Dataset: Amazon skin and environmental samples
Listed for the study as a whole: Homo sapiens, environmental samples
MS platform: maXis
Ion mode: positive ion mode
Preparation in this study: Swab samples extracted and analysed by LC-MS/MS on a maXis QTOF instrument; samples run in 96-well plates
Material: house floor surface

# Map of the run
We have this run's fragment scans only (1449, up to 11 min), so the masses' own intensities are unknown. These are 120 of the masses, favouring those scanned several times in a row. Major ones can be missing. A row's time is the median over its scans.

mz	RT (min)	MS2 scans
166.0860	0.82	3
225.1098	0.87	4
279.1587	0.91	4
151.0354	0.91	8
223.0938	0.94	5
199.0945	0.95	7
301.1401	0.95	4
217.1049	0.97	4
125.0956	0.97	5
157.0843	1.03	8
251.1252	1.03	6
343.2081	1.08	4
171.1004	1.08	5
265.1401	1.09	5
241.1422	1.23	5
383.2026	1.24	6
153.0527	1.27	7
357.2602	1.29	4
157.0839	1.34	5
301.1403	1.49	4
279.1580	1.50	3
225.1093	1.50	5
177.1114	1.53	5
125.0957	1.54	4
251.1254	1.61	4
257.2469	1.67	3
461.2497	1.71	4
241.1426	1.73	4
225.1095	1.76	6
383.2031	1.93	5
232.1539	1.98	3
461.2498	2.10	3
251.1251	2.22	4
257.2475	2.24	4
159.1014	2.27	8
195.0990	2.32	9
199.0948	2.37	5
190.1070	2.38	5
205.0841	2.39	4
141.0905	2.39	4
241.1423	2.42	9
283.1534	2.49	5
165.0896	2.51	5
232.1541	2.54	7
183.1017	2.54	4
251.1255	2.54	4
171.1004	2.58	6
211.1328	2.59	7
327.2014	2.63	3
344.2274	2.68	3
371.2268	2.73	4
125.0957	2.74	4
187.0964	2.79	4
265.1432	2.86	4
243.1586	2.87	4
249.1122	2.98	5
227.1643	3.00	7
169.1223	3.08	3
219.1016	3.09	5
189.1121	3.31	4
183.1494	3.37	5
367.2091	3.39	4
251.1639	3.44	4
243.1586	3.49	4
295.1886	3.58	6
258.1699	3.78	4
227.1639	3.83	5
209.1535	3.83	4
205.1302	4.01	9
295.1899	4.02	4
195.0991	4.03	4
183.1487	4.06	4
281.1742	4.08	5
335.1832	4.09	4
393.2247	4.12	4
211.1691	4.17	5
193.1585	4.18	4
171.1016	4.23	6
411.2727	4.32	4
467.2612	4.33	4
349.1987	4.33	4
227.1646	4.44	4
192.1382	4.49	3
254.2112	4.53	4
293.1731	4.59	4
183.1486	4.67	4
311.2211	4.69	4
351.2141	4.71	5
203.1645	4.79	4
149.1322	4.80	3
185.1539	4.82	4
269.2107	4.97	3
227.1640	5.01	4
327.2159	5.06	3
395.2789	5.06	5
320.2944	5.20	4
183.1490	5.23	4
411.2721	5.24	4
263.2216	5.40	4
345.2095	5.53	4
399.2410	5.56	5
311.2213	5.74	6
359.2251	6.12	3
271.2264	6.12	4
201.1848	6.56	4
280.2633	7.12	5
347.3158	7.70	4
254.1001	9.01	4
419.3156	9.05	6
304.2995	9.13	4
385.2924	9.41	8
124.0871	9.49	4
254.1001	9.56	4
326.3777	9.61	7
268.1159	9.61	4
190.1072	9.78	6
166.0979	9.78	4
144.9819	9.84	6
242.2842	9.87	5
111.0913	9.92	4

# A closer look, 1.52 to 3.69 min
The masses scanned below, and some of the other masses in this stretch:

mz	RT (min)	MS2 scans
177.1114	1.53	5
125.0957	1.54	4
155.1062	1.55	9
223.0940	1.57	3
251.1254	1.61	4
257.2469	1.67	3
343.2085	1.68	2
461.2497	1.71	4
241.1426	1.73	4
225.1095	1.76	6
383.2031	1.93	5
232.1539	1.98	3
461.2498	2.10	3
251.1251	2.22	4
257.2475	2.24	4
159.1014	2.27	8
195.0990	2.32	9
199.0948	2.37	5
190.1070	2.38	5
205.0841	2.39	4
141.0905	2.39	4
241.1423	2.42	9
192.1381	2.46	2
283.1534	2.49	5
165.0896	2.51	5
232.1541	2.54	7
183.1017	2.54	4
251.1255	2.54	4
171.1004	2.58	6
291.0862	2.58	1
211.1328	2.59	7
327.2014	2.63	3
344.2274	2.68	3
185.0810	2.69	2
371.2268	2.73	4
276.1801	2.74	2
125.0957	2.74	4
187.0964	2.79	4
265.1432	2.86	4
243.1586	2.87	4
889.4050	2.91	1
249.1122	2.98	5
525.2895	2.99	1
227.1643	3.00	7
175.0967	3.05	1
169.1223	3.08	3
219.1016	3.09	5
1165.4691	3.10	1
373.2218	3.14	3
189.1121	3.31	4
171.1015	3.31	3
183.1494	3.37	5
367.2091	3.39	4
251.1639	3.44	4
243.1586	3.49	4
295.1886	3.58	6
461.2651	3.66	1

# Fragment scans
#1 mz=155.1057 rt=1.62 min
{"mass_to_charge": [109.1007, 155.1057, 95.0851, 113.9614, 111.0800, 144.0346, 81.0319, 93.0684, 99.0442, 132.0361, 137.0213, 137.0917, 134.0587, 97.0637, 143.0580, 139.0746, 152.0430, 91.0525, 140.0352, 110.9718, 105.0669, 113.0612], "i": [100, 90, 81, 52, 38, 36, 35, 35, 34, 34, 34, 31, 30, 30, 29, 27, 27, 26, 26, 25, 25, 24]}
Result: Losses from the precursor: CH2O2 to 109.1007, C2H4O2 to 95.0851. Small ions: 109.1007 C8H13+, 95.0851 C7H11+. No formula scored well. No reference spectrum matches.

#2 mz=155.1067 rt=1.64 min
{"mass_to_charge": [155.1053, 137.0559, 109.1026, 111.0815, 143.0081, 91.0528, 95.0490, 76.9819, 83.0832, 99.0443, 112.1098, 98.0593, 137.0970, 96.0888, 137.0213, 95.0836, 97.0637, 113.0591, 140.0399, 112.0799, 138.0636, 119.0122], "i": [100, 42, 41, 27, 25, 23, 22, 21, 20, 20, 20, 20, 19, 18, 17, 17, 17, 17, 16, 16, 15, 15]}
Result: Ion formula C9H15O2+; adduct and structure open.

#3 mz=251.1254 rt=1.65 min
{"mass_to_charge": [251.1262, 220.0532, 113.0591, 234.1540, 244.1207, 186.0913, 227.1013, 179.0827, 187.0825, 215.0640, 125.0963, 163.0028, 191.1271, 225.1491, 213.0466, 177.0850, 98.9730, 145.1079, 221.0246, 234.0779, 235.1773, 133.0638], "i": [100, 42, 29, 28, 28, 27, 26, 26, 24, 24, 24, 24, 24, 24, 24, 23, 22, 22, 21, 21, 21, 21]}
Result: Ion formula probably C12H20NaO4+. This scan alone may not settle the call. Some main peaks are unassigned, so the spectrum may be mixed.

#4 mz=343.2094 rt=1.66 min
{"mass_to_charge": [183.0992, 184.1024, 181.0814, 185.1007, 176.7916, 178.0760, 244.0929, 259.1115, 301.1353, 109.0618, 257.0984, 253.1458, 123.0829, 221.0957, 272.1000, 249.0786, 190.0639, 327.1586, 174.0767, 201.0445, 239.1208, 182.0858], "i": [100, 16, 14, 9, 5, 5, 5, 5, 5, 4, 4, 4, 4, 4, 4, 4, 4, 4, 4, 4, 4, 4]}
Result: Ion formula probably C16H32NaO6+.
Peaks: 257.0984 C10H18NaO6+ (C6H14 lost) | 183.0992 C8H16NaO3+ (C8H16O3 lost) | 109.0618 C5H10NaO+

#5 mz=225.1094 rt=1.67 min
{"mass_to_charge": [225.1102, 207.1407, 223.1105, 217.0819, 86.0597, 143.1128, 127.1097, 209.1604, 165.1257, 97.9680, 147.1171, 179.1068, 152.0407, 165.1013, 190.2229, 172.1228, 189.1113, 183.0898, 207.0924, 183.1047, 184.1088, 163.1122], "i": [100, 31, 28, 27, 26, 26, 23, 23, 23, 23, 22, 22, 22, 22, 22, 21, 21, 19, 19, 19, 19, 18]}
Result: Ion formula probably C10H18NaO4+. This scan alone may not settle the call. Some main peaks are unassigned, so the spectrum may be mixed.

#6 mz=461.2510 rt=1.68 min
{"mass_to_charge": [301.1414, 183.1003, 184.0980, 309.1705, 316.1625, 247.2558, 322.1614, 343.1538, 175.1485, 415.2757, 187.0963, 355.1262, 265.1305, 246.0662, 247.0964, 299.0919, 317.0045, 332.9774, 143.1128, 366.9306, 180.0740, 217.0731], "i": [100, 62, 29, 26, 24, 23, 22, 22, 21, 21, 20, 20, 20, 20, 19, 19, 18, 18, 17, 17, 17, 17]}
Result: Ion formula probably C24H38NaO7+.

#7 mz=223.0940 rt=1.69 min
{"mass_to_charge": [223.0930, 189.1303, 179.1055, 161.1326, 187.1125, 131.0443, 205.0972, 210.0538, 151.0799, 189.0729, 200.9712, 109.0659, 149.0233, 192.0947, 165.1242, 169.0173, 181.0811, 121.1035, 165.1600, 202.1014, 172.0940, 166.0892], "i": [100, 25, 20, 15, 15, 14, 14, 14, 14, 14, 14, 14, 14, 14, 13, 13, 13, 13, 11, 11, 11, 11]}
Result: Ion formula probably C10H16NaO4+. This scan alone may not settle the call. Some main peaks are unassigned, so the spectrum may be mixed.

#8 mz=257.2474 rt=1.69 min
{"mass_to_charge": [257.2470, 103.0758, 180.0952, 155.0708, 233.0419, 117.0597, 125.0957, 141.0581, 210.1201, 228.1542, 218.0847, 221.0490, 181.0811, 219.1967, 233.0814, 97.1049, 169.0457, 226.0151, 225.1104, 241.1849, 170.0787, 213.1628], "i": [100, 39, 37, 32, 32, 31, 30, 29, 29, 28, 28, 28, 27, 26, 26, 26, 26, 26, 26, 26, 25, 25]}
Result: Ion formula probably C16H33O2+. Some main peaks are unassigned, so the spectrum may be mixed.

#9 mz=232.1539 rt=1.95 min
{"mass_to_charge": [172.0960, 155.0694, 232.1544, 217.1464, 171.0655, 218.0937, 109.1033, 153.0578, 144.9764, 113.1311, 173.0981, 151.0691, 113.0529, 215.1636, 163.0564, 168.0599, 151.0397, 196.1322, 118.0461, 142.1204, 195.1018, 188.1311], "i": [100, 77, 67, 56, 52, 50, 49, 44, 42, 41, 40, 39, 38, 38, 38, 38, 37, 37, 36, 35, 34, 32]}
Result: Ion formula probably C11H22NO4+. Some main peaks are unassigned, so the spectrum may be mixed.

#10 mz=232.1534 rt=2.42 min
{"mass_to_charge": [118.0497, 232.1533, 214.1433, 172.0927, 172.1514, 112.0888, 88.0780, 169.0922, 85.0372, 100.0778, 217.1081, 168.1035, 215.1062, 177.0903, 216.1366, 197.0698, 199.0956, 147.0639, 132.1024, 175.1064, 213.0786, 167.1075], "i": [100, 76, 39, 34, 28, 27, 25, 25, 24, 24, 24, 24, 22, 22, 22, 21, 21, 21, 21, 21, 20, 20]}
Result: Ion formula probably C11H22NO4+. This scan alone may not settle the call. Some main peaks are unassigned, so the spectrum may be mixed.

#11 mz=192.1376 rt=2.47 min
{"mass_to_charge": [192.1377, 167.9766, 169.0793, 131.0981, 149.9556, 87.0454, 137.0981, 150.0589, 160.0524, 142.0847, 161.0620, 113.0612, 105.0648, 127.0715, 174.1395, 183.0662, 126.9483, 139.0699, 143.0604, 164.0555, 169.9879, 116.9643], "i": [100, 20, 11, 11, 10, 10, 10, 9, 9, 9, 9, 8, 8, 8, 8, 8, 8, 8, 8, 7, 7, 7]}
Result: Ion formula probably C12H18NO+. This scan alone may not settle the call.

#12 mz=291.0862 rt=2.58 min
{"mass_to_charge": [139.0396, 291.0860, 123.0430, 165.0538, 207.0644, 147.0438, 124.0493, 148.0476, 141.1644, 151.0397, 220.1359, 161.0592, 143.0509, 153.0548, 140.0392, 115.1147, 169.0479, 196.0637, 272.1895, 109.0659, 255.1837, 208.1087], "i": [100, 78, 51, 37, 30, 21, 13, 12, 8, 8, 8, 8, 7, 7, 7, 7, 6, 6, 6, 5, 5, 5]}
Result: Formula C15H14O6, ion [M+H]+. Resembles epicatechin (Oc1cc(O)c2c(c1)OC(c1ccc(O)c(O)c1)C(O)C2) but not peak for peak; possibly an isomer. The isomer 3`,4,4`,5,7-Pentahydroxyflavan (Oc1cc(O)c2c(c1)OC(c1ccc(O)c(O)c1)CC2O) fits about as well.
Peaks: 291.0860 C15H15O6+ (precursor) | 207.0644 C11H11O4+ (C4H4O2 lost) | 165.0538 C9H9O3+ (C6H6O3 lost) | 161.0592 C10H9O2+ (C5H6O4 lost) | 153.0548 C8H9O3+ (C7H6O3 lost) | 151.0397 C8H7O3+ (C7H8O3 lost) | 147.0438 C9H7O2+ (C6H8O4 lost) | 139.0396 C7H7O3+ (C8H8O3 lost) | 123.0430 C7H7O2+ (C8H8O4 lost)

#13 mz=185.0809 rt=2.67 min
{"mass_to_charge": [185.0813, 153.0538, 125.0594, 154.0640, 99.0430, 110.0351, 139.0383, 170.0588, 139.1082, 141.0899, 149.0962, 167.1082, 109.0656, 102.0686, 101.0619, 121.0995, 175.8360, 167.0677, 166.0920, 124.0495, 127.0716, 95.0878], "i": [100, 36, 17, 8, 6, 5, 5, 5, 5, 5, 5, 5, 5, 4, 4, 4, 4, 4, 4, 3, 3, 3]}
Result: Ion formula C9H13O4+; adduct and structure open. Possibly formed in the source.
Peaks: 185.0813 C9H13O4+ (precursor) | 153.0538 C8H9O3+ (CH4O lost) | 139.0383 C7H7O3+ (C2H6O lost) | 125.0594 C7H9O2+ (C2H4O2 lost) | 109.0656 C7H9O+ (C2H4O3 lost) | 99.0430 C5H7O2+ (C4H6O2 lost)

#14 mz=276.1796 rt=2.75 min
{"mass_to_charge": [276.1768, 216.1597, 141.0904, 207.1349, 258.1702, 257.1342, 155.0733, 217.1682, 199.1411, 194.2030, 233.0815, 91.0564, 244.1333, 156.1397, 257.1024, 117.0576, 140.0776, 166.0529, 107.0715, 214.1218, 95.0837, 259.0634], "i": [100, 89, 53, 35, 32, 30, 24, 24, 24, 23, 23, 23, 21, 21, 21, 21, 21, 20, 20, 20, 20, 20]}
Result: No formula scored well. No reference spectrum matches.

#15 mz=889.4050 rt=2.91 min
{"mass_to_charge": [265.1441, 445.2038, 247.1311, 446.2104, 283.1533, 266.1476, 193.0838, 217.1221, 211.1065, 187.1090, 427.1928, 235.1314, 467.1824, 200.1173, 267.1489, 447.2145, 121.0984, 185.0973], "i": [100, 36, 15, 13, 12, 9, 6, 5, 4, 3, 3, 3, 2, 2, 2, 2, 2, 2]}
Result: Ion formula probably C42H65O20+.
Peaks: 446.2104 C28H30O5+• | 445.2038 C28H29O5+ | 283.1533 C15H23O5+ | 265.1441 C15H21O4+ | 217.1221 C14H17O2+

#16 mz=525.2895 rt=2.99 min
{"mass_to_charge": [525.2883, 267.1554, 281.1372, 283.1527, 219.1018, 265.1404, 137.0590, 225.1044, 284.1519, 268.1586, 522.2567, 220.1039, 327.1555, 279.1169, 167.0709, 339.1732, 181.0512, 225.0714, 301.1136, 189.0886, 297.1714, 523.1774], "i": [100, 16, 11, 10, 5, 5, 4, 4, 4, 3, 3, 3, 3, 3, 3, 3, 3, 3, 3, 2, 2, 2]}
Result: Likely undecaethylene glycol, OCCOCCOCCOCCOCCOCCOCCOCCOCCOCCOCCO (C22H46O12, [M+Na]+). This ion alone may not settle the call.
Peaks: 525.2883 C22H46NaO12+ (precursor) | 301.1136 C10H21O10+ | 219.1018 C13H15O3+ | 167.0709 C9H11O3+ | 137.0590 C8H9O2+

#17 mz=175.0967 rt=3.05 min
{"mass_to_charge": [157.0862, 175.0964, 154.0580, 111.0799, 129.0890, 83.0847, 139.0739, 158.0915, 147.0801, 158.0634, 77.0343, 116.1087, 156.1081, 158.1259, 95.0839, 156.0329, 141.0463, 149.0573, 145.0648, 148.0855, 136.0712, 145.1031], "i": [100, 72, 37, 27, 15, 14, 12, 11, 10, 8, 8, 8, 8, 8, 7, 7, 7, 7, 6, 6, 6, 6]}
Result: Likely formula C8H14O4 ([M+H]+, ion C8H15O4+).
Peaks: 175.0964 C8H15O4+ (precursor) | 157.0862 C8H13O3+ (H2O lost) | 111.0799 C7H11O+ (CH2O2 + H2O lost) | 83.0847 C6H11+ (C2H4O4 lost)

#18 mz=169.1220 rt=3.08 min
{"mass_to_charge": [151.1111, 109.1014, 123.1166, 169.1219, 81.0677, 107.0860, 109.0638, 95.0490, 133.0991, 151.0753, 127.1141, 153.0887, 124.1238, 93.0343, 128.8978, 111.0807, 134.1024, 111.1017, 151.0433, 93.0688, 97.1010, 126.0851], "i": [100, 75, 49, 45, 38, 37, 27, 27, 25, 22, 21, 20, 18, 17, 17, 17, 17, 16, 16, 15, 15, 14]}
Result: Ion formula C10H17O2+; adduct and structure open.
Ranked candidates for C10H16O2 [M+H]+: jasmolactone, CC=CCCC1CCCC(=O)O1: 0.18 | UNII-X12NB2ST6R, CCC=CCCC1CCC(=O)O1: 0.13 | Massoia lactone, CCCCCC1CC=CC(=O)O1: 0.09 | Jasmine lactone, CCC=CCC1CCCC(=O)O1: 0.06 | not listed: 0.54
Peaks: 169.1219 C10H17O2+ (precursor) | 151.1111 C10H15O+ (H2O lost) | 123.1166 C9H15+ (CH2O2 lost) | 111.0807 C7H11O+ (C3H6O lost) | 109.1014 C8H13+ (C2H4O2 lost) | 109.0638 C7H9O+ (C3H8O lost) | 107.0860 C8H11+ (C2H6O2 lost) | 97.1010 C7H13+ (C3H4O2 lost) | 95.0490 C6H7O+ (C4H10O lost) | 93.0688 C7H9+ (C3H8O2 lost)

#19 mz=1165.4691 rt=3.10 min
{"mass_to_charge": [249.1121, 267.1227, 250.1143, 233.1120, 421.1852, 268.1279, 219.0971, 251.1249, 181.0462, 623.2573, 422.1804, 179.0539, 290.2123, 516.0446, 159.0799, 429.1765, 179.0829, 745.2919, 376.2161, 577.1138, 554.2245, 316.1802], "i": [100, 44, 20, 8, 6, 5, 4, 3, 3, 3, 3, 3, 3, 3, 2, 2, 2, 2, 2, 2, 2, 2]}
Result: Ion formula C56H77O26+; adduct and structure open.
Peaks: 421.1852 C22H29O8+ | 267.1227 C14H19O5+ | 249.1121 C14H17O4+

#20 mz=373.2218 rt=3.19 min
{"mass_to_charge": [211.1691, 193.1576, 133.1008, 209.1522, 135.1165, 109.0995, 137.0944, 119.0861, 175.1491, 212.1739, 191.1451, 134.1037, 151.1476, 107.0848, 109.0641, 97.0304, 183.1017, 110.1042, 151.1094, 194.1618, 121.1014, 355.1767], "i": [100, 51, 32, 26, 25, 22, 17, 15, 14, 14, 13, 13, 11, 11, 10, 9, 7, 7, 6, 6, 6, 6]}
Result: Likely formula C19H32O7 ([M+H]+, ion C19H33O7+).
Peaks: 211.1691 C13H23O2+ (C6H10O5 lost) | 193.1576 C13H21O+ (C6H12O6 lost) | 183.1017 C10H15O3+ (C9H18O4 lost) | 175.1491 C13H19+ (C6H14O7 lost) | 151.1476 C11H19+ | 135.1165 C10H15+ | 133.1008 C10H13+ | 121.1014 C9H13+ | 119.0861 C9H11+ | 109.0641 C7H9O+ | 107.0848 C8H11+

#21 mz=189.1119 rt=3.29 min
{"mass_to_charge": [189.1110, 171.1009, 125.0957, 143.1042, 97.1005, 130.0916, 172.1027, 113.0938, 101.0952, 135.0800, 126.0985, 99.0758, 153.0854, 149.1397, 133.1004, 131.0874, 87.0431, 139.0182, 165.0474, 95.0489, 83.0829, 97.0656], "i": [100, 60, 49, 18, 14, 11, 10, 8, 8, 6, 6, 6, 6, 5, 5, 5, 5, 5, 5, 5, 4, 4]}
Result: Ion formula C9H17O4+; adduct and structure open.
Peaks: 189.1110 C9H17O4+ (precursor) | 171.1009 C9H15O3+ (H2O lost) | 135.0800 C9H11O+ (3 H2O lost) | 125.0957 C8H13O+ (CH2O2 + H2O lost) | 101.0952 C6H13O+ (C3H4O3 lost) | 97.1005 C7H13+ (C2H4O4 lost) | 97.0656 C6H9O+ (C3H8O3 lost) | 95.0489 C6H7O+ | 87.0431 C4H7O2+ (C5H10O2 lost)

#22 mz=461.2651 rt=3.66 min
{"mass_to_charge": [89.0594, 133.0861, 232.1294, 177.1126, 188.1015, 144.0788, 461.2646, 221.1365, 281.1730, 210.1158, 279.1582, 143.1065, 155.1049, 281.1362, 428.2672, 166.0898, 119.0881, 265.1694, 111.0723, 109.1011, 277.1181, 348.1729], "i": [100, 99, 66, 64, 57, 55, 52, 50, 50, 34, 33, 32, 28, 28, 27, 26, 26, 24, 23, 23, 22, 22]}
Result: Small ions: 109.1011 C8H13+, 89.0594 C4H9O2+. No formula scored well. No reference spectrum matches.

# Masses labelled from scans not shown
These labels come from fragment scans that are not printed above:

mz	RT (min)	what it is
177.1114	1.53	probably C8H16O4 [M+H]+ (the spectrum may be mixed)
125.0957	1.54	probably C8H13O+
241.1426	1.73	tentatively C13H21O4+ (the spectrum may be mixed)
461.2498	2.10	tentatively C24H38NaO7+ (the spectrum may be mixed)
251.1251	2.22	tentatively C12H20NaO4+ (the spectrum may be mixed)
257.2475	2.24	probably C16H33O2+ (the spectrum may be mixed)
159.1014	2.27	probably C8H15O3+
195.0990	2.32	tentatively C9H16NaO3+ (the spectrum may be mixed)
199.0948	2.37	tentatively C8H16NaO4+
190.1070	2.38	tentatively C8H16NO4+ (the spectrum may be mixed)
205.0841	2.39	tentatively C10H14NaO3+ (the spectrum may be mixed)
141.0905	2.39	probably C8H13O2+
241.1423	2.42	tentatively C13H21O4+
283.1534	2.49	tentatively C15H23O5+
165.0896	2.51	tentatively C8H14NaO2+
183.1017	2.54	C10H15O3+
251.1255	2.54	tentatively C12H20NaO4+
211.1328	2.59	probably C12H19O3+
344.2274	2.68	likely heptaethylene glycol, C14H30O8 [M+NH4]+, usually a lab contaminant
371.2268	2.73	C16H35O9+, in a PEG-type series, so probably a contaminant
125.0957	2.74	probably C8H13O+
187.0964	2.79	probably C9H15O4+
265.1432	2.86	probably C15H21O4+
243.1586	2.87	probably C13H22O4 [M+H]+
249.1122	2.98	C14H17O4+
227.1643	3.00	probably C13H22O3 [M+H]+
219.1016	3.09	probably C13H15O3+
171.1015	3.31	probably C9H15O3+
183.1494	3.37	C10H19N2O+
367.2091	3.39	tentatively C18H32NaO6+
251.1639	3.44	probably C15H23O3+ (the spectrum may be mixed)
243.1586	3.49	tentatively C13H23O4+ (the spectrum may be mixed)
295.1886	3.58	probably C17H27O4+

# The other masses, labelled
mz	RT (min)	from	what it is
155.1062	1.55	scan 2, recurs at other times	probably C9H15O2+ (perhaps background, or a peak's tail)
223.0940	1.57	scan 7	tentatively C10H16NaO4+ (the spectrum may be mixed)
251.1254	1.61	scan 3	tentatively C12H20NaO4+ (the spectrum may be mixed)
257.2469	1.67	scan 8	tentatively C16H33O2+ (the spectrum may be mixed)
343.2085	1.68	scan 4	tentatively C16H32NaO6+
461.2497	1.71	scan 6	tentatively C24H38NaO7+
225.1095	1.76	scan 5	tentatively C10H18NaO4+ (the spectrum may be mixed)
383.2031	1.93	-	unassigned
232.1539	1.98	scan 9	tentatively C11H22NO4+ (the spectrum may be mixed)
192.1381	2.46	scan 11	tentatively C12H18NO+
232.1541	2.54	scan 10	tentatively C11H22NO4+ (the spectrum may be mixed)
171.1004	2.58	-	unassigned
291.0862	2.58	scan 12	tentatively epicatechin or an isomer, C15H14O6 [M+H]+
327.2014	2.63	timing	probably [M+H]+ of the molecule that gives 344.2274 (likely heptaethylene glycol), usually a lab contaminant
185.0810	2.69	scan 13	C9H13O4+
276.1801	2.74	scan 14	unassigned
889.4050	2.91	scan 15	tentatively C42H65O20+
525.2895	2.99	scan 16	likely undecaethylene glycol, C22H46O12 [M+Na]+, usually a lab contaminant
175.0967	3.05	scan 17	probably C8H14O4 [M+H]+
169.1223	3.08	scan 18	C10H17O2+
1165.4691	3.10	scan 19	C56H77O26+
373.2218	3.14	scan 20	probably C19H32O7 [M+H]+
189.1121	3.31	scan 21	C9H17O4+
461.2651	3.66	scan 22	unassigned

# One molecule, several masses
- At 2.68 min, 2 masses probably come from one molecule, likely heptaethylene glycol (C14H30O8), usually a lab contaminant: 344.2274 [M+NH4]+ and 327.2014 [M+H]+.